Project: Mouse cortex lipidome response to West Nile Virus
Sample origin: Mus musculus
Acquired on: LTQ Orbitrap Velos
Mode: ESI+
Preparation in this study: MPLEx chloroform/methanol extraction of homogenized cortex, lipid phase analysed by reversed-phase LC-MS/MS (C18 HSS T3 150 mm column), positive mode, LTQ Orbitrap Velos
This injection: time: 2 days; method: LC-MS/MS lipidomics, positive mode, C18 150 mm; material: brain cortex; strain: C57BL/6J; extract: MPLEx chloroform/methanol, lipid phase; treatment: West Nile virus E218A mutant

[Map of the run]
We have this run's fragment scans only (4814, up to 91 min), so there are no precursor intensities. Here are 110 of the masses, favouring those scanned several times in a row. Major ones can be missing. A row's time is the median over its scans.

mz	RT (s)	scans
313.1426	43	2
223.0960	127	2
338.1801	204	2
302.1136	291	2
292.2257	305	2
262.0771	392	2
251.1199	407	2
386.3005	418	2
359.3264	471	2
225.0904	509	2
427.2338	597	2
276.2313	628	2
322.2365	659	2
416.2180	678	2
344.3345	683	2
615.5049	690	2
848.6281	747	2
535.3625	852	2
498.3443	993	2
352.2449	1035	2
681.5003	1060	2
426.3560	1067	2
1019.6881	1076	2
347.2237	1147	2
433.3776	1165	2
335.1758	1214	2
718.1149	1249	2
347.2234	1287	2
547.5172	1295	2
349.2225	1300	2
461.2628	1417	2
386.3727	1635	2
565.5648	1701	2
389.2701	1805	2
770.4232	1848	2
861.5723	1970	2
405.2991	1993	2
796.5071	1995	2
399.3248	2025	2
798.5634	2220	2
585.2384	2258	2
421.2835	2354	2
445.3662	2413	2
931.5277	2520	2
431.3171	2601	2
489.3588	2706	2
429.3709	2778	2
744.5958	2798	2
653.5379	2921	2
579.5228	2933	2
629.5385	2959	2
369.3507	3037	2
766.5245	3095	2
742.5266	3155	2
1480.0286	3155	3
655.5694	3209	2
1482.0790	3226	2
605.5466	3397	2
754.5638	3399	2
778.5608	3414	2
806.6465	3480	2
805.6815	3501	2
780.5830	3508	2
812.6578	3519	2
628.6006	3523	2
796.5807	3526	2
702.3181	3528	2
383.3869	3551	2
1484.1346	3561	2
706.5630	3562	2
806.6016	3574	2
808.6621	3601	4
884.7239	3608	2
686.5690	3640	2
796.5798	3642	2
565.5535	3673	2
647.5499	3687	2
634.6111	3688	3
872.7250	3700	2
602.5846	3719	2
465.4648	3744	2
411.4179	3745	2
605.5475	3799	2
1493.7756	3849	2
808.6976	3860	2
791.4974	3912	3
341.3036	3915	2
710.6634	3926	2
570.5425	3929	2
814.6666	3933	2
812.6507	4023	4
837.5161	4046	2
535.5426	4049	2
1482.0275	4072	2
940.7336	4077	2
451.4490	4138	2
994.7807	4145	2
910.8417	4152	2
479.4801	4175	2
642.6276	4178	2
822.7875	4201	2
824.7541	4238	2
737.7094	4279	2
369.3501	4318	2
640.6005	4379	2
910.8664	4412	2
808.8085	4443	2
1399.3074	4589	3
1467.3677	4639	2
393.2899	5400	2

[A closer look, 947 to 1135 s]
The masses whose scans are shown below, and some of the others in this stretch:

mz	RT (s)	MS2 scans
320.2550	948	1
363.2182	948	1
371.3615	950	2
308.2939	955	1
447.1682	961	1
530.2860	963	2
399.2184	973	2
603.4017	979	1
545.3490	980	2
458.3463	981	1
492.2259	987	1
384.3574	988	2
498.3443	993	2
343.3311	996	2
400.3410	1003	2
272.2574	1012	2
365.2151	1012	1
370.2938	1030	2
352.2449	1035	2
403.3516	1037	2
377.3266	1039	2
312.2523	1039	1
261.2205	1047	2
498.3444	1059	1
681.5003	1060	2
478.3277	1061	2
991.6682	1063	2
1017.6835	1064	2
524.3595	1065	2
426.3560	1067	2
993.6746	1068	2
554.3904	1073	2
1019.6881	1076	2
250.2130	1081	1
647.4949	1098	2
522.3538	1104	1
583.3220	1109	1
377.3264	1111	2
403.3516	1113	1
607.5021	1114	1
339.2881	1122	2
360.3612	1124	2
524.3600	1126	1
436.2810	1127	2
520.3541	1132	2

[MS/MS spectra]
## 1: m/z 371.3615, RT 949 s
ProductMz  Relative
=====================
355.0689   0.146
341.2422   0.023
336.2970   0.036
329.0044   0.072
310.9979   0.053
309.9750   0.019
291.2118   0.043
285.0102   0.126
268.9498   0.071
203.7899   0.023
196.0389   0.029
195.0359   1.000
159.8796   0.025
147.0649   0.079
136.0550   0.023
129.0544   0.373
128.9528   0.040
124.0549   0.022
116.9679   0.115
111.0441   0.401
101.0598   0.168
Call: By mass alone: 111.0441 C6H7O2+, 101.0598 C5H9O2+.

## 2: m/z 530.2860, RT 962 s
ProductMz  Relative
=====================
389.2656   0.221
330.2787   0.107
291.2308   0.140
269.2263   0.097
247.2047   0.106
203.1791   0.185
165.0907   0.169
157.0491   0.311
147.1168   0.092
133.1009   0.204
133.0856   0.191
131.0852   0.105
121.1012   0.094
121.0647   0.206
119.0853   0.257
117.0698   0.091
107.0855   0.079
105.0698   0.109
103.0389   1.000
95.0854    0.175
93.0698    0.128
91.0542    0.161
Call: Ion C26H45NO8P+, likely [M+H]+ of C26H44NO8P; structure open. Class: Glycerophospholipids.
Structure candidates for C26H44NO8P [M+H]+, most likely first:
- 7% CCCCCC=CCC=CCC=CCC=CCCCC(=O)OCC(COP(=O)(O)OCCN)OC=O (in silico)
- 6% CCCCCC=CCC=CCC=CCC=CCCCC(=O)OC(COC=O)COP(=O)(O)OCCN (in silico)
- 87% none of these
Peak assignments:
- 91.0542: C7H7+
- 93.0698: C7H9+
- 95.0854: C7H11+
- 103.0389: C4H7O3+
- 105.0698: C8H9+
- 107.0855: C8H11+
- 117.0698: C9H9+
- 119.0853: C9H11+
- 121.0647: C8H9O+
- 121.1012: C9H13+
- 131.0852: C10H11+
- 133.0856: C6H13O3+
- 133.1009: C10H13+
- 147.1168: C11H15+
- 157.0491: C7H9O4+
- 165.0907: C10H13O2+
- 203.1791: C15H23+
- 247.2047: C17H27O+
- 269.2263: C20H29+
- 291.2308: C19H31O2+
- 330.2787: C22H36NO+

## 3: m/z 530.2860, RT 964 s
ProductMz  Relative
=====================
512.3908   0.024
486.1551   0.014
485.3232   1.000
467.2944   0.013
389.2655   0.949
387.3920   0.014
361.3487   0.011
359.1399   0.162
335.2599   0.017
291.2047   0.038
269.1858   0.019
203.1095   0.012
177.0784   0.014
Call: The ion is C26H45NO8P+. This scan alone may not settle the call. Much of the strong signal is not assigned to this ion.

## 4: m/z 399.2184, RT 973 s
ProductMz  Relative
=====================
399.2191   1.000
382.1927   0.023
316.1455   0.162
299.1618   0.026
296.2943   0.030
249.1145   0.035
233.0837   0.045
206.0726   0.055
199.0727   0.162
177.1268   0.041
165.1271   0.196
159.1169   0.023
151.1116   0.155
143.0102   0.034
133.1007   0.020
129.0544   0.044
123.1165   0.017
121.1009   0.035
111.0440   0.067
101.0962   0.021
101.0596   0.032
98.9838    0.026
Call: Losses from the precursor: NH3 to 382.1927. By mass alone: 159.1169 C12H15+, 133.1007 C10H13+, 123.1165 C9H15+, 121.1009 C9H13+, 111.0440 C6H7O2+, 101.0962 C6H13O+, 101.0596 C5H9O2+.

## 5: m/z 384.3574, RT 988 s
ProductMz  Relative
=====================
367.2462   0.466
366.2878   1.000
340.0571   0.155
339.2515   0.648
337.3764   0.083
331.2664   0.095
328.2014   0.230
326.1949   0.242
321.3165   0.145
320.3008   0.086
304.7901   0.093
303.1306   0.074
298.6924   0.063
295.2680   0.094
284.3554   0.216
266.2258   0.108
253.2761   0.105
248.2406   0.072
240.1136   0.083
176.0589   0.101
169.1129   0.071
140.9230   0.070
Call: Best ion formula, uncertain: C22H46N3O2+. This scan alone may not settle the call. Much of the strong signal is not assigned to this ion.

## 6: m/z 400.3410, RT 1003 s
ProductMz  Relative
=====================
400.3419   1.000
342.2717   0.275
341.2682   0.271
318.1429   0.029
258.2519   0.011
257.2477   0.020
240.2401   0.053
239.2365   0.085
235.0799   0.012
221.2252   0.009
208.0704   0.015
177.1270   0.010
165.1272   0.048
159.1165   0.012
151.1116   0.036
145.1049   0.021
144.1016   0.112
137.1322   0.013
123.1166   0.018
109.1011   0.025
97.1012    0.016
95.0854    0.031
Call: The ion is C23H46NO4+. Class: Fatty Acyls.
Peak assignments:
- 95.0854: C7H11+
- 97.1012: C7H13+
- 109.1011: C8H13+
- 123.1166: C9H15+
- 137.1322: C10H17+
- 144.1016: C7H14NO2+
- 151.1116: C10H15O+
- 159.1165: C12H15+
- 165.1272: C11H17O+
- 239.2365: C16H31O+
- 257.2477: C16H33O2+
- 341.2682: C20H37O4+
- 400.3419: C23H46NO4+ (precursor)

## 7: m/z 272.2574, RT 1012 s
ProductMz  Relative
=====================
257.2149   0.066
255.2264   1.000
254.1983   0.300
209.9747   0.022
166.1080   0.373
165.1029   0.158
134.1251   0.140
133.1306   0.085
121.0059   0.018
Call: The ion is C16H34NO2+. Much of the strong signal is not assigned to this ion.

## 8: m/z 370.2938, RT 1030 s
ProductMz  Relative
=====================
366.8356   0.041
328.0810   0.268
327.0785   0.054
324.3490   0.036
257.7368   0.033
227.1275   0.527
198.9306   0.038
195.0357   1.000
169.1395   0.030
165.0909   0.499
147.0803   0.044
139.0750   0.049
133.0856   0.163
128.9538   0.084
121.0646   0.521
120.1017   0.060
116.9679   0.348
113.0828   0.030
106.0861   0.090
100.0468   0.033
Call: Ion C21H40NO4+, likely [M+NH4]+ of C21H36O4; structure open.
Peak assignments:
- 121.0646: C8H9O+
- 139.0750: C8H11O2+
- 147.0803: C10H11O+
- 165.0909: C10H13O2+
- 227.1275: C12H19O4+

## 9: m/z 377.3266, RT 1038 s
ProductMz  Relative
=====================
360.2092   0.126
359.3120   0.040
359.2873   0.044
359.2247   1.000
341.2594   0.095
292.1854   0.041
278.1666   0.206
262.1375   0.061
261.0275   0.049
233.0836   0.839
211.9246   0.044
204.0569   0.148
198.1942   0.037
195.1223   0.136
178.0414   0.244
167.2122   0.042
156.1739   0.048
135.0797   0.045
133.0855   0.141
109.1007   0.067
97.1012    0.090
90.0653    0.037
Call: By mass alone: 109.1007 C8H13+, 97.1012 C7H13+.

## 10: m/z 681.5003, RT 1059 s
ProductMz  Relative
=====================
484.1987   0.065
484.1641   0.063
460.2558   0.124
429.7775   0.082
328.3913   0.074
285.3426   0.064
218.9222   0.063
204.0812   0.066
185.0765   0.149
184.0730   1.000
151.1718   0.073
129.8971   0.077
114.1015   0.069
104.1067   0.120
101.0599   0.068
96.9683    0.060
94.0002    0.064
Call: By mass alone: 104.1067 C5H14NO+, 101.0599 C5H9O2+.

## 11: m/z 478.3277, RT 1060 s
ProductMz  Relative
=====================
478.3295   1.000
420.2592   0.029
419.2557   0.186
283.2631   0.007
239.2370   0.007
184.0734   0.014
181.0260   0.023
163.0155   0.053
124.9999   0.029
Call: The ion is C24H49NO6P+. Class: Glycerophospholipids.
Peak assignments:
- 124.9999: C2H6O4P+
- 163.0155: C5H8O4P+
- 181.0260: C5H10O5P+
- 184.0734: C5H15NO4P+
- 419.2557: C21H40O6P+
- 478.3295: C24H49NO6P+ (precursor)

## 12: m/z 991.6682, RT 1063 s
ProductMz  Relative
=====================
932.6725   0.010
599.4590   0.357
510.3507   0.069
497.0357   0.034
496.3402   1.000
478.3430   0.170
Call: The ion is C48H101N2O14P2+. This scan alone may not settle the call.
Peak assignments:
- 478.3430: C28H49NO3P+

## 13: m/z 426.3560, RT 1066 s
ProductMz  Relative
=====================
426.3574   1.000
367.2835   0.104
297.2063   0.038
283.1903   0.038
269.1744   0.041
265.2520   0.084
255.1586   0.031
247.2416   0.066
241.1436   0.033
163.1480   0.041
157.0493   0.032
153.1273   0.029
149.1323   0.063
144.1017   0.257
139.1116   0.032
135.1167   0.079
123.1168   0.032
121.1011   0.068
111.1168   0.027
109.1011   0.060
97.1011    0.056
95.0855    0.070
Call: The ion is C25H48NO4+. Class: Fatty Acyls.
Peak assignments:
- 95.0855: C7H11+
- 97.1011: C7H13+
- 109.1011: C8H13+
- 111.1168: C8H15+
- 121.1011: C9H13+
- 123.1168: C9H15+
- 135.1167: C10H15+
- 139.1116: C9H15O+
- 144.1017: C7H14NO2+
- 149.1323: C11H17+
- 153.1273: C10H17O+
- 157.0493: C7H9O4+
- 163.1480: C12H19+
- 241.1436: C13H21O4+
- 247.2416: C18H31+
- 255.1586: C14H23O4+
- 265.2520: C18H33O+
- 269.1744: C15H25O4+
- 283.1903: C16H27O4+
- 297.2063: C17H29O4+
- 367.2835: C22H39O4+
- 426.3574: C25H48NO4+ (precursor)

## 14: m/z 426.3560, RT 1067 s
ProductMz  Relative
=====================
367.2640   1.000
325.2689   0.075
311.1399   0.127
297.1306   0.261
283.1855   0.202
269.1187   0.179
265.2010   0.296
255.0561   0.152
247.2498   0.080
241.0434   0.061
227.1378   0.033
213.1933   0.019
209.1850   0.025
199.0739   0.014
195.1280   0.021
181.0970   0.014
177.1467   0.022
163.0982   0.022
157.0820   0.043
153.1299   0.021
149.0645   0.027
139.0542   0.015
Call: The ion is C25H48NO4+. This scan alone may not settle the call. Much of the strong signal is not assigned to this ion.

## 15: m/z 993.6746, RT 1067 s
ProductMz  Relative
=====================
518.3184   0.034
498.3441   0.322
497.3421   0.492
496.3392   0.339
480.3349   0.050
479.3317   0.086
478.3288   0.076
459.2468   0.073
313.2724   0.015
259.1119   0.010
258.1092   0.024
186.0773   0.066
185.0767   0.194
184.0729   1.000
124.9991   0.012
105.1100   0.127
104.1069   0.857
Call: Best ion formula, uncertain: C48H101N2O14P2+. What was isolated is the M+2 isotope of that ion.

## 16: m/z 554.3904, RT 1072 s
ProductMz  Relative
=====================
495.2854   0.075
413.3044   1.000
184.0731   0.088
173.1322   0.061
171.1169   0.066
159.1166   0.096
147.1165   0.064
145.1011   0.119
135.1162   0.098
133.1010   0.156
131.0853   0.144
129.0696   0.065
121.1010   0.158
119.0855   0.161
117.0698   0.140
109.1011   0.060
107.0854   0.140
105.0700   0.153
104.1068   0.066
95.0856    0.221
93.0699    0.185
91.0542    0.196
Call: By mass alone: 173.1322 C13H17+, 171.1169 C13H15+, 159.1166 C12H15+, 147.1165 C11H15+, 145.1011 C11H13+, 135.1162 C10H15+, 133.1010 C10H13+, 131.0853 C10H11+, 129.0696 C10H9+, 121.1010 C9H13+, 119.0855 C9H11+, 117.0698 C9H9+, 109.1011 C8H13+, 107.0854 C8H11+, 105.0700 C8H9+, 104.1068 C5H14NO+, 95.0856 C7H11+, 93.0699 C7H9+, 91.0542 C7H7+. Often a marker: 91.0542 (benzyl or tropylium); isomers are possible.

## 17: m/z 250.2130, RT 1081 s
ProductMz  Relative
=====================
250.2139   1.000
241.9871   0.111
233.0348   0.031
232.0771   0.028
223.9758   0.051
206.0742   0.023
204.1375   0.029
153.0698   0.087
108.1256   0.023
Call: Best ion formula, uncertain: C14H29NNaO+. This ion alone may not settle the call.

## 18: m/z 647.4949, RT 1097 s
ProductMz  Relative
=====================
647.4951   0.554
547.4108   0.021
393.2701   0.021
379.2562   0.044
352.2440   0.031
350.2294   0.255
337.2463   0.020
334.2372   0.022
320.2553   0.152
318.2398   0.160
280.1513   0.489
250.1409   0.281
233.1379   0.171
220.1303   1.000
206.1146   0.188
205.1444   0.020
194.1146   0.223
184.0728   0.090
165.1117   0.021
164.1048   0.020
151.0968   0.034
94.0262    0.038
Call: Ion C36H68N2NaO6+, likely [M+Na]+ of C36H68N2O6; structure open.
Peak assignments:
- 194.1146: C9H17NNaO2+
- 206.1146: C10H17NNaO2+
- 220.1303: C11H19NNaO2+
- 233.1379: C11H21O5+
- 250.1409: C12H21NNaO3+
- 280.1513: C13H23NNaO4+
- 318.2398: C18H33NNaO2+
- 320.2553: C18H35NNaO2+
- 350.2294: C18H33NNaO4+
- 379.2562: C19H36N2NaO4+
- 647.4951: C36H68N2NaO6+ (precursor)

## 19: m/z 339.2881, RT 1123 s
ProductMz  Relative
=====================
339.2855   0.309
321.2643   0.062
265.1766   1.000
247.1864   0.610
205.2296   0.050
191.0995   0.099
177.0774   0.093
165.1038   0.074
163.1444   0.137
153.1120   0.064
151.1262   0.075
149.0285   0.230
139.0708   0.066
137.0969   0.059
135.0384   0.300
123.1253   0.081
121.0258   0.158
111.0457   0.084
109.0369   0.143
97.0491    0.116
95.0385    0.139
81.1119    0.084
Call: The ion is C21H39O3+. This scan alone may not settle the call. Much of the strong signal is not assigned to this ion.

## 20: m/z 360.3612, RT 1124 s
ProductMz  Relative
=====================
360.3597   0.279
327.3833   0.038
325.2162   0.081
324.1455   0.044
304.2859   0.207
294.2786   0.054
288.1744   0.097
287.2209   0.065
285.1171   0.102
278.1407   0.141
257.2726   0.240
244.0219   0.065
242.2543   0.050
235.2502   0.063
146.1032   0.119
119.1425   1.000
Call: The ion is C25H46N+. This scan alone may not settle the call. Much of the strong signal is not assigned to this ion.

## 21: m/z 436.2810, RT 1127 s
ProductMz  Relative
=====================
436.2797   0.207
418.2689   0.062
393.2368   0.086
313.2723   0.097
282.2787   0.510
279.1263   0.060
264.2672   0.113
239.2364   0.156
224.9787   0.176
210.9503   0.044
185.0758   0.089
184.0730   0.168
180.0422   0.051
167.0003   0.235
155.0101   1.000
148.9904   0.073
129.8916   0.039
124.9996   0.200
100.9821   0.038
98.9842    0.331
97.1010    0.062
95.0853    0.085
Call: Tentatively the lipid LPE O-16:2 (C21H42NO6P, [M+H]+).
Peak assignments:
- 95.0853: C7H11+
- 97.1010: C7H13+
- 98.9842: H4O4P+
- 124.9996: C2H6O4P+
- 155.0101: C3H8O5P+
- 180.0422: C5H11NO4P+
- 184.0730: C5H15NO4P+
- 239.2364: C16H31O+
- 264.2672: C18H34N+
- 282.2787: C18H36NO+
- 313.2723: C19H37O3+
- 436.2797: C21H43NO6P+ (precursor)

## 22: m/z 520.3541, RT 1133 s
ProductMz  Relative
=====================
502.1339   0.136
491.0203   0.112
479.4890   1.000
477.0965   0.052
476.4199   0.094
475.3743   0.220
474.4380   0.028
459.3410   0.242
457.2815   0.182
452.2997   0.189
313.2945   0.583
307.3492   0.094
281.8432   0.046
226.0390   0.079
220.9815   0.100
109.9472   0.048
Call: Best ion formula, uncertain: C30H51NO4P+. This scan alone may not settle the call.

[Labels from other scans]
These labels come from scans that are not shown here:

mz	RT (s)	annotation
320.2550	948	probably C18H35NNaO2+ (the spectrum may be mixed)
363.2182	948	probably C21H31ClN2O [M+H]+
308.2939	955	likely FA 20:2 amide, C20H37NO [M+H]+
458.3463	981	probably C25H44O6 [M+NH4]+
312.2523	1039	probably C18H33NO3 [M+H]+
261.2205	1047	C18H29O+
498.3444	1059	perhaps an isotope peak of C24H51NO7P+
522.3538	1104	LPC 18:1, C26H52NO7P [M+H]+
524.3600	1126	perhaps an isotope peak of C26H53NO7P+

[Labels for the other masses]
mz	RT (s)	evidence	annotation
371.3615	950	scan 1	unlabelled
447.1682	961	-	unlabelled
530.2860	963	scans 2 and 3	probably C26H44NO8P [M+H]+
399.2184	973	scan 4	unlabelled
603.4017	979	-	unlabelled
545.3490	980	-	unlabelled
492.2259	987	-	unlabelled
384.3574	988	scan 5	tentatively C22H46N3O2+ (the spectrum may be mixed)
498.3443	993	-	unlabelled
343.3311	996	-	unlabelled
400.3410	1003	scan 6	C23H46NO4+
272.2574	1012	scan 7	probably C16H34NO2+ (the spectrum may be mixed)
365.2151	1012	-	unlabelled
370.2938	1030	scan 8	probably C21H36O4 [M+NH4]+
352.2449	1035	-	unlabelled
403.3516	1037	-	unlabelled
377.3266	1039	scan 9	unlabelled
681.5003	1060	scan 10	unlabelled
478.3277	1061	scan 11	C24H49NO6P+
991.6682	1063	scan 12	probably C48H101N2O14P2+
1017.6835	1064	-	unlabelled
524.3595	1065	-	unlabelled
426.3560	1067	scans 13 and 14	C25H48NO4+
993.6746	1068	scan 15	perhaps an isotope peak of C48H101N2O14P2+
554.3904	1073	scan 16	unlabelled
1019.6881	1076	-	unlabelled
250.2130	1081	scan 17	tentatively C14H29NNaO+
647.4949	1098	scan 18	probably C36H68N2O6 [M+Na]+
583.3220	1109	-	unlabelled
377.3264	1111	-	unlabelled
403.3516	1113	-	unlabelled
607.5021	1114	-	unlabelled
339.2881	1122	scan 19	probably C21H39O3+ (the spectrum may be mixed)
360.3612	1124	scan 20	probably C25H46N+ (the spectrum may be mixed)
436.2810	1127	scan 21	tentatively LPE O-16:2, C21H42NO6P [M+H]+
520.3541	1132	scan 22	tentatively C30H51NO4P+